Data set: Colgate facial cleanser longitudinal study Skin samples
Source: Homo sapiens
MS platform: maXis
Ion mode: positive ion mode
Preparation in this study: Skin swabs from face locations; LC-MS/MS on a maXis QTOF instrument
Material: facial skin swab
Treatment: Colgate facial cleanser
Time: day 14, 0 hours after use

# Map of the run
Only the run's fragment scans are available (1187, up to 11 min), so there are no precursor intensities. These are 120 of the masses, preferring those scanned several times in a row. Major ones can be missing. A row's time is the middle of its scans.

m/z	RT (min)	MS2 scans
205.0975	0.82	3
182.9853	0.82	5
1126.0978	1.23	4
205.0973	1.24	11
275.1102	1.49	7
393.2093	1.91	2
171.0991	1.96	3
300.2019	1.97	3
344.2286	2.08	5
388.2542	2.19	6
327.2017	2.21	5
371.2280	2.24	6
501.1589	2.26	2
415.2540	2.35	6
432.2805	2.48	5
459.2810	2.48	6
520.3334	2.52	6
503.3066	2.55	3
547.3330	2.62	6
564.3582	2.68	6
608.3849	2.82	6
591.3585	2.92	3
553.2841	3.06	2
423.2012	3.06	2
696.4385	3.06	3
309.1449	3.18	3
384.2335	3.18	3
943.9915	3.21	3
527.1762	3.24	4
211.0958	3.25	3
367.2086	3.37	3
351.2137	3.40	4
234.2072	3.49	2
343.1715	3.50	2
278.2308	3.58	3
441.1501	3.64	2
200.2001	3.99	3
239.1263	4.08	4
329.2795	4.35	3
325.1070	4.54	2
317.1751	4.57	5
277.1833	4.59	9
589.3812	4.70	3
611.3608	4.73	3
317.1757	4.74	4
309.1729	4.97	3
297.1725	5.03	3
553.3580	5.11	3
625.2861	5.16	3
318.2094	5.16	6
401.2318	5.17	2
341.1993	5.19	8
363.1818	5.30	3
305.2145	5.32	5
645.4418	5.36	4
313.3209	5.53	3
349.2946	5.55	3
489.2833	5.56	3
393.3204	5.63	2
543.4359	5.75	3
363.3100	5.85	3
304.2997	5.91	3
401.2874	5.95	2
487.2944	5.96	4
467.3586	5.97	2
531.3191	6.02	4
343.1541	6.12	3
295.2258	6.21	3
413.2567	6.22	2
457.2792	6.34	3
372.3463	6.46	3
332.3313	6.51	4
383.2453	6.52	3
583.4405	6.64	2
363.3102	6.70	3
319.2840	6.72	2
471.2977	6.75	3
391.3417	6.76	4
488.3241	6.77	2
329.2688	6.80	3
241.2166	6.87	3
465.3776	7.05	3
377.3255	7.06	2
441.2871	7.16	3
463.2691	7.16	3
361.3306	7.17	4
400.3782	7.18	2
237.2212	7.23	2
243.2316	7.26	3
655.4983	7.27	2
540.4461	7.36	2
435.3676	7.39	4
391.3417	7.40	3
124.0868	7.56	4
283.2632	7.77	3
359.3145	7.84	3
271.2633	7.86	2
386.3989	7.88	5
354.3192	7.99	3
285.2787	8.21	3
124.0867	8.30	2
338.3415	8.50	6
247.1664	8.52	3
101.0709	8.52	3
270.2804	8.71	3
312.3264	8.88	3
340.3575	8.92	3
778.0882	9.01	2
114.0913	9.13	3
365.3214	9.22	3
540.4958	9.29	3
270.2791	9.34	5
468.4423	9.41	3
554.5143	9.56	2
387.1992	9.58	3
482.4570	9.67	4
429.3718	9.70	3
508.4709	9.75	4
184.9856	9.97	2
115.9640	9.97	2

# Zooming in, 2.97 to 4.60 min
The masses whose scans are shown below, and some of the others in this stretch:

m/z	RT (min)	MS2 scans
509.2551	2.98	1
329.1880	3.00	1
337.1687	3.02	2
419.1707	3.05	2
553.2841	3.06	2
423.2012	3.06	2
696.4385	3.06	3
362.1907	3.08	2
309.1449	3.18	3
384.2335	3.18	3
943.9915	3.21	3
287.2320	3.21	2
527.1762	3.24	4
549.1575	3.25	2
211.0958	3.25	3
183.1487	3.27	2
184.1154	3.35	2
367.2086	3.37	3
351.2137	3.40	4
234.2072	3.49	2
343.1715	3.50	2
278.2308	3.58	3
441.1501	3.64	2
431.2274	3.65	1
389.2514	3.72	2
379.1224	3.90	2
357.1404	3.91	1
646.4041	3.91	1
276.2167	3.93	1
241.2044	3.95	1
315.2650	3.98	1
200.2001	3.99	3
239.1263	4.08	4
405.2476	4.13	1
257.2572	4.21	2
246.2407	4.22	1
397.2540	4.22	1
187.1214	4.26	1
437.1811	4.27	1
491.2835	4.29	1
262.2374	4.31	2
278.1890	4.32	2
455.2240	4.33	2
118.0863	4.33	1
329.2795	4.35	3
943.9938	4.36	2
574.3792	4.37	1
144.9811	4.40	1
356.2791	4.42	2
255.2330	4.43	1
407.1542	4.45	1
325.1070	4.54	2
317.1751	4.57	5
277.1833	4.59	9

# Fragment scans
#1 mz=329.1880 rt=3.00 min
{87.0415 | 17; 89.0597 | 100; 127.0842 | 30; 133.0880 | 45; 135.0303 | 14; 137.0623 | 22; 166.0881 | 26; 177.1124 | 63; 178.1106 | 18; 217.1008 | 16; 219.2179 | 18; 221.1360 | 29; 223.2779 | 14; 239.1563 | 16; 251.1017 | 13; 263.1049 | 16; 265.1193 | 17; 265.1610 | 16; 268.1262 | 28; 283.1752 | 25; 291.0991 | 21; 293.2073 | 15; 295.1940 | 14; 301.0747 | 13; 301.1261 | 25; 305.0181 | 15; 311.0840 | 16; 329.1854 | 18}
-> Tentative composition C19H25N2O3+. A better scan would help confirm this. Much of the strong signal is not assigned to this ion.

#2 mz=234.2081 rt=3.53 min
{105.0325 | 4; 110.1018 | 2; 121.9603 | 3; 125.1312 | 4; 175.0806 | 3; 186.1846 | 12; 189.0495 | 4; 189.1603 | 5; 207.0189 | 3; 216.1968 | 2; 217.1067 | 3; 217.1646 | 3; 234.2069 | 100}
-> Ion formula C12H28NO3+; adduct and structure open. A better scan would help confirm this.

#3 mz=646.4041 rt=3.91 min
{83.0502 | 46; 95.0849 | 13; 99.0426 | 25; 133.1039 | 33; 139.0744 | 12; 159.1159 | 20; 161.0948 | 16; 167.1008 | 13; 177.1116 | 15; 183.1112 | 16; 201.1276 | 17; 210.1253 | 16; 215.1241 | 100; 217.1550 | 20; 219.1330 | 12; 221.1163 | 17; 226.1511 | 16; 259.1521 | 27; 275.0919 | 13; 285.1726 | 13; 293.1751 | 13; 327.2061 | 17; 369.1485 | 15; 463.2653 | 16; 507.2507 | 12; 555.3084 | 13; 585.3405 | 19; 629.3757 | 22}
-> Ion C29H60NO14+, likely [M+NH4]+ of C29H56O14; structure open. A better scan would help confirm this. Estimated probability 0.84.
Chance of each structure for C29H56O14 [M+NH4]+:
O=C(O)CCCCCCCC(=O)OCCOCCOCCOCCOCCOCCOCCOCCOCCOCCO (in silico) (0.14)
none of these (0.86)
Peak assignments:
m/z 83.0502 C5H7O+
m/z 95.0849 C7H11+
m/z 99.0426 C5H7O2+
m/z 139.0744 C8H11O2+
m/z 159.1159 C12H15+
m/z 161.0948 C11H13O+
m/z 177.1116 C8H17O4+
m/z 201.1276 C14H17O+
m/z 221.1163 C13H17O3+
m/z 259.1521 C13H23O5+
m/z 275.0919 C15H15O5+
m/z 293.1751 C17H25O4+
m/z 629.3757 C29H57O14+

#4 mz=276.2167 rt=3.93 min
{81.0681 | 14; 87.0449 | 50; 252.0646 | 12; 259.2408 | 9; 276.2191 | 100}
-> Tentative composition C14H30NO4+. Estimated probability 0.61.
Peak assignments:
m/z 87.0449 C4H7O2+
m/z 276.2191 C14H30NO4+ precursor

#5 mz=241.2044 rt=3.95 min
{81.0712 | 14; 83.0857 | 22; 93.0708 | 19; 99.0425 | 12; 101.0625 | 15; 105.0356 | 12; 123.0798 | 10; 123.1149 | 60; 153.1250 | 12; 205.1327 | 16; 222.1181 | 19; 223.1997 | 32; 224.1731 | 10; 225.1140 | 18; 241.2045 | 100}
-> No formula scored well. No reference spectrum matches.

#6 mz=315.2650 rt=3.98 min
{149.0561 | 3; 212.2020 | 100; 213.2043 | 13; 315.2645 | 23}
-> Tentatively 2-[3-(decanoylamino)propyl-dimethylazaniumyl]acetate, CCCCCCCCCC(=O)NCCC[N+](C)(C)CC(=O)[O-] (C17H34N2O3, [M+H]+). Estimated probability 0.53.
Chance of each structure for C17H34N2O3 [M+H]+:
2-[3-(decanoylamino)propyl-dimethylazaniumyl]acetate, CCCCCCCCCC(=O)NCCC[N+](C)(C)CC(=O)[O-] (0.53)
none of these (0.47)
Peak assignments:
m/z 212.2020 C13H26NO+
m/z 315.2645 C17H35N2O3+ precursor

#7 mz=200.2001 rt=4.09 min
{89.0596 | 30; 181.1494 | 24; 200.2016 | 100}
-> Ion formula C12H26NO+; adduct and structure open. A better scan would help confirm this.

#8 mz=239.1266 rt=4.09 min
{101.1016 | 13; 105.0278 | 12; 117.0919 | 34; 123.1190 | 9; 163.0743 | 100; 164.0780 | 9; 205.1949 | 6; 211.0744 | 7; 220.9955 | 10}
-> Ion C13H19O4+, likely [M+H]+ of C13H18O4; structure open. Estimated probability 0.93. Likely class: Benzene and substituted derivatives. A better scan would help confirm this.
Peak assignments:
m/z 117.0919 C6H13O2+
m/z 163.0743 C10H11O2+

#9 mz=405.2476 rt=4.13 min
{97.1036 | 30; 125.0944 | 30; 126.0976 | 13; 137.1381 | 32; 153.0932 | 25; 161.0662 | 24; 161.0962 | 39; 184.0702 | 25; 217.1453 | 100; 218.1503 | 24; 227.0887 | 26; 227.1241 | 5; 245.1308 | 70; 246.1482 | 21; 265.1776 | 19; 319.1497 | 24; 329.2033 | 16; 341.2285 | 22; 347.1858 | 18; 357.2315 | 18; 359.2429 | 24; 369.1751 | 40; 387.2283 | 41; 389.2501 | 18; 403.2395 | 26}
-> Ion formula C20H37O8+; adduct and structure open. A better scan would help confirm this. Much of the strong signal is not assigned to this ion.

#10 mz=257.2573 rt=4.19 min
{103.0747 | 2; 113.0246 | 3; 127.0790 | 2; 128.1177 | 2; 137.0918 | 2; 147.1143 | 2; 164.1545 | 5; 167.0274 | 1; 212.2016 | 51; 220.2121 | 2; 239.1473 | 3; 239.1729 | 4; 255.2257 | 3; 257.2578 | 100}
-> Likely N-[3-(dimethylamino)propyl]decanamide, CCCCCCCCCC(=O)NCCCN(C)C (C15H32N2O, [M+H]+). A better scan would help confirm this. Estimated probability 0.72.
Chance of each structure for C15H32N2O [M+H]+:
N-[3-(dimethylamino)propyl]decanamide, CCCCCCCCCC(=O)NCCCN(C)C (0.72)
none of these (0.28)
Peak assignments:
m/z 212.2016 C13H26NO+
m/z 257.2578 C15H33N2O+ precursor

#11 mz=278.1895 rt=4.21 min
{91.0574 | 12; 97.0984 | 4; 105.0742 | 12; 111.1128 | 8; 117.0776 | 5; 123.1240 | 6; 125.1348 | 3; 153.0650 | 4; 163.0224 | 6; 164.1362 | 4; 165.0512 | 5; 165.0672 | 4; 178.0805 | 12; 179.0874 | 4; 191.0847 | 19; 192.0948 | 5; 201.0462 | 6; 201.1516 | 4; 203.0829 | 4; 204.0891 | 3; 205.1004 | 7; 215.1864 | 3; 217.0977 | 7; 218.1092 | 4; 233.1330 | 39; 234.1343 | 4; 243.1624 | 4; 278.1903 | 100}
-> Ion formula C20H24N+; adduct and structure open. A better scan would help confirm this.

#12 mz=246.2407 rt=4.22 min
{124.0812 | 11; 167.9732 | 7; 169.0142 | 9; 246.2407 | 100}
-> Tentative composition C14H32NO2+. A better scan would help confirm this.

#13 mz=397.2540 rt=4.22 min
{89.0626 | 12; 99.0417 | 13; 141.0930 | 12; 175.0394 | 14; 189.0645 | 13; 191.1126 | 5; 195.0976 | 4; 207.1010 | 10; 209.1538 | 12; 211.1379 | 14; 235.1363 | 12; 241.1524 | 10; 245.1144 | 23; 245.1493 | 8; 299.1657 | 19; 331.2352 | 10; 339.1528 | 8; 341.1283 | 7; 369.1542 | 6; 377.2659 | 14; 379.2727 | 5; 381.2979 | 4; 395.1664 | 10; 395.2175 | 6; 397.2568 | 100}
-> Tentative composition C20H38NaO6+. Another ion of the same compound would help confirm this.

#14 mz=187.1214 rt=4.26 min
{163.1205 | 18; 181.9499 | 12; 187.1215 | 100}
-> Tentative composition C10H16N2Na+. Another ion of the same compound would help confirm this.

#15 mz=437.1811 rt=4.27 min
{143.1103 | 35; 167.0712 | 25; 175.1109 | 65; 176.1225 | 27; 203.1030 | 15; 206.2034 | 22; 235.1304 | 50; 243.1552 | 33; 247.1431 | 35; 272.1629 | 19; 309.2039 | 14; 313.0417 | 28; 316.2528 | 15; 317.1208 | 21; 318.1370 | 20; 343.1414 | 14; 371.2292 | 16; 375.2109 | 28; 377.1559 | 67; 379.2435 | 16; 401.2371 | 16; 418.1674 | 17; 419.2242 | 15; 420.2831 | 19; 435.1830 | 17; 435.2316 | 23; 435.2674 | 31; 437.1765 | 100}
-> Tentative composition C20H30NaO9+. A better scan would help confirm this.

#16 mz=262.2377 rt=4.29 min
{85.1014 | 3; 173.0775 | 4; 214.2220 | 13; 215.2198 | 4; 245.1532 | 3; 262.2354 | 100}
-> Tentative composition C14H32NO3+. A better scan would help confirm this.

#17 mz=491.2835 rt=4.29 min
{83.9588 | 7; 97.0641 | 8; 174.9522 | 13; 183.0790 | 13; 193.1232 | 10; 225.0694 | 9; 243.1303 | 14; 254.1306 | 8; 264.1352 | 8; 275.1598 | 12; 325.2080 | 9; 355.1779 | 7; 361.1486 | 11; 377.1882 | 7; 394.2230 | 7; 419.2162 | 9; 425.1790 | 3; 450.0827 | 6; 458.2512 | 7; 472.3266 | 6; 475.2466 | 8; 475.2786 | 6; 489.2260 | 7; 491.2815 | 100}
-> Tentative composition C22H44NaO10+. Another ion of the same compound would help confirm this.

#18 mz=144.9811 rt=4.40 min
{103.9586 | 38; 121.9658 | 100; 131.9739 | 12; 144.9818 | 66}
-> Tentative composition C5H2N2NaS+. Much of the strong signal is not assigned to this ion.

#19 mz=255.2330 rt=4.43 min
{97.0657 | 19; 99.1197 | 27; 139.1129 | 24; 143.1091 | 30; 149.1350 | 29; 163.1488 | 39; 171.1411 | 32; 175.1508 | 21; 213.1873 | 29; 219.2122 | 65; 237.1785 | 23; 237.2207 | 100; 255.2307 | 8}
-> Ion C16H31O2+, likely [M+H]+ of C16H30O2; structure open. Much of the strong signal is not assigned to this ion.

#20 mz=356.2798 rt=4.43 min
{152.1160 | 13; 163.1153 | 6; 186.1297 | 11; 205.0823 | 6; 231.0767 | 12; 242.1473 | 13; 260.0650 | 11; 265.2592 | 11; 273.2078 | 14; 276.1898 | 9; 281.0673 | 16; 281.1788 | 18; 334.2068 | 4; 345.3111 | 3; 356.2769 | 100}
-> Tentative composition C20H38NO4+. A better scan would help confirm this.

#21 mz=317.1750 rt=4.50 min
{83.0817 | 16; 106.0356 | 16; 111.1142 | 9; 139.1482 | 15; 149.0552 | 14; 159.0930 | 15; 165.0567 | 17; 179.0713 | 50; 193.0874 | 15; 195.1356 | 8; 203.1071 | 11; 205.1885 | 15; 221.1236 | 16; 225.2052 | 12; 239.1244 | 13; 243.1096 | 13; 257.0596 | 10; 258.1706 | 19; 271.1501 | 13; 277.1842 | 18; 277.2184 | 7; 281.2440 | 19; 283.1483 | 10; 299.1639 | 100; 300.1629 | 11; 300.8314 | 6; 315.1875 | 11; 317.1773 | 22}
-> Ion C19H25O4+, likely [M+H]+ of C19H24O4; structure open. Much of the strong signal is not assigned to this ion.

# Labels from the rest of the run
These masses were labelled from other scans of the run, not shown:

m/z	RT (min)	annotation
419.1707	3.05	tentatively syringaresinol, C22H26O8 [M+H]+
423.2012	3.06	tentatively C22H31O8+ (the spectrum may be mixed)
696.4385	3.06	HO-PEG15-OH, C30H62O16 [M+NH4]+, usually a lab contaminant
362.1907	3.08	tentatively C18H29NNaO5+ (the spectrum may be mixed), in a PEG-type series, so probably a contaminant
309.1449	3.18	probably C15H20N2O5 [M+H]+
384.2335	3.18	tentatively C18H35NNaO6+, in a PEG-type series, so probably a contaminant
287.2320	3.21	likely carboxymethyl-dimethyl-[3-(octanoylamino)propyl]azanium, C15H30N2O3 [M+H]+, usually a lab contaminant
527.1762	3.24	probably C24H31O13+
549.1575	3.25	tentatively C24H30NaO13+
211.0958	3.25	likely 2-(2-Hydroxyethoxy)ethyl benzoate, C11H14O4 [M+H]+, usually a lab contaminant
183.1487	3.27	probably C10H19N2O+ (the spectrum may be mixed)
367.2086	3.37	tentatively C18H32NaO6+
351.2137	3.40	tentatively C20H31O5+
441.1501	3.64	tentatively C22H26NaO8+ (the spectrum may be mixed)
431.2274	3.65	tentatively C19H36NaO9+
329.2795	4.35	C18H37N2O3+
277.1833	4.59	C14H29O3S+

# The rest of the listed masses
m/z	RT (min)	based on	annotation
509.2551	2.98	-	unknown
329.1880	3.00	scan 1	tentatively C19H25N2O3+ (the spectrum may be mixed)
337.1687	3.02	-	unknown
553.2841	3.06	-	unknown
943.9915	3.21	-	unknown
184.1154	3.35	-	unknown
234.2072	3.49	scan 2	probably C12H28NO3+
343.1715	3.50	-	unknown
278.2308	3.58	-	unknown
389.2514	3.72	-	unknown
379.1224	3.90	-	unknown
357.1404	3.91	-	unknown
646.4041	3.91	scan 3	probably C29H56O14 [M+NH4]+
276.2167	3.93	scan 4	tentatively C14H30NO4+
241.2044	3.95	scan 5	unknown
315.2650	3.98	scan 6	tentatively 2-[3-(decanoylamino)propyl-dimethylazaniumyl]acetate, C17H34N2O3 [M+H]+, usually a lab contaminant
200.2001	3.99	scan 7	probably C12H26NO+
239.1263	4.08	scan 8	probably C13H18O4 [M+H]+
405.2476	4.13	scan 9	probably C20H37O8+ (the spectrum may be mixed)
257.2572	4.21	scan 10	likely N-[3-(dimethylamino)propyl]decanamide, C15H32N2O [M+H]+, usually a lab contaminant
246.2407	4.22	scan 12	tentatively C14H32NO2+
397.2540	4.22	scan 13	tentatively C20H38NaO6+
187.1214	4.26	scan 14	tentatively C10H16N2Na+
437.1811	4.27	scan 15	tentatively C20H30NaO9+
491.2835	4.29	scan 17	tentatively C22H44NaO10+
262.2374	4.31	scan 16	tentatively C14H32NO3+
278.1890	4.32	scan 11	probably C20H24N+
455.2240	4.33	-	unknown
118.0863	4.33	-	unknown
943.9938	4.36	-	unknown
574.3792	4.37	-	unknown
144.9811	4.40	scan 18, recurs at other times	tentatively C5H2N2NaS+ (the spectrum may be mixed) (perhaps background, or a peak's tail)
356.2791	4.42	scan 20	tentatively C20H38NO4+
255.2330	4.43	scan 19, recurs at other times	probably C16H30O2 [M+H]+ (the spectrum may be mixed) (perhaps background, or a peak's tail)
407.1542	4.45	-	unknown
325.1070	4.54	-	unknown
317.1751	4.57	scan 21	probably C19H24O4 [M+H]+ (the spectrum may be mixed)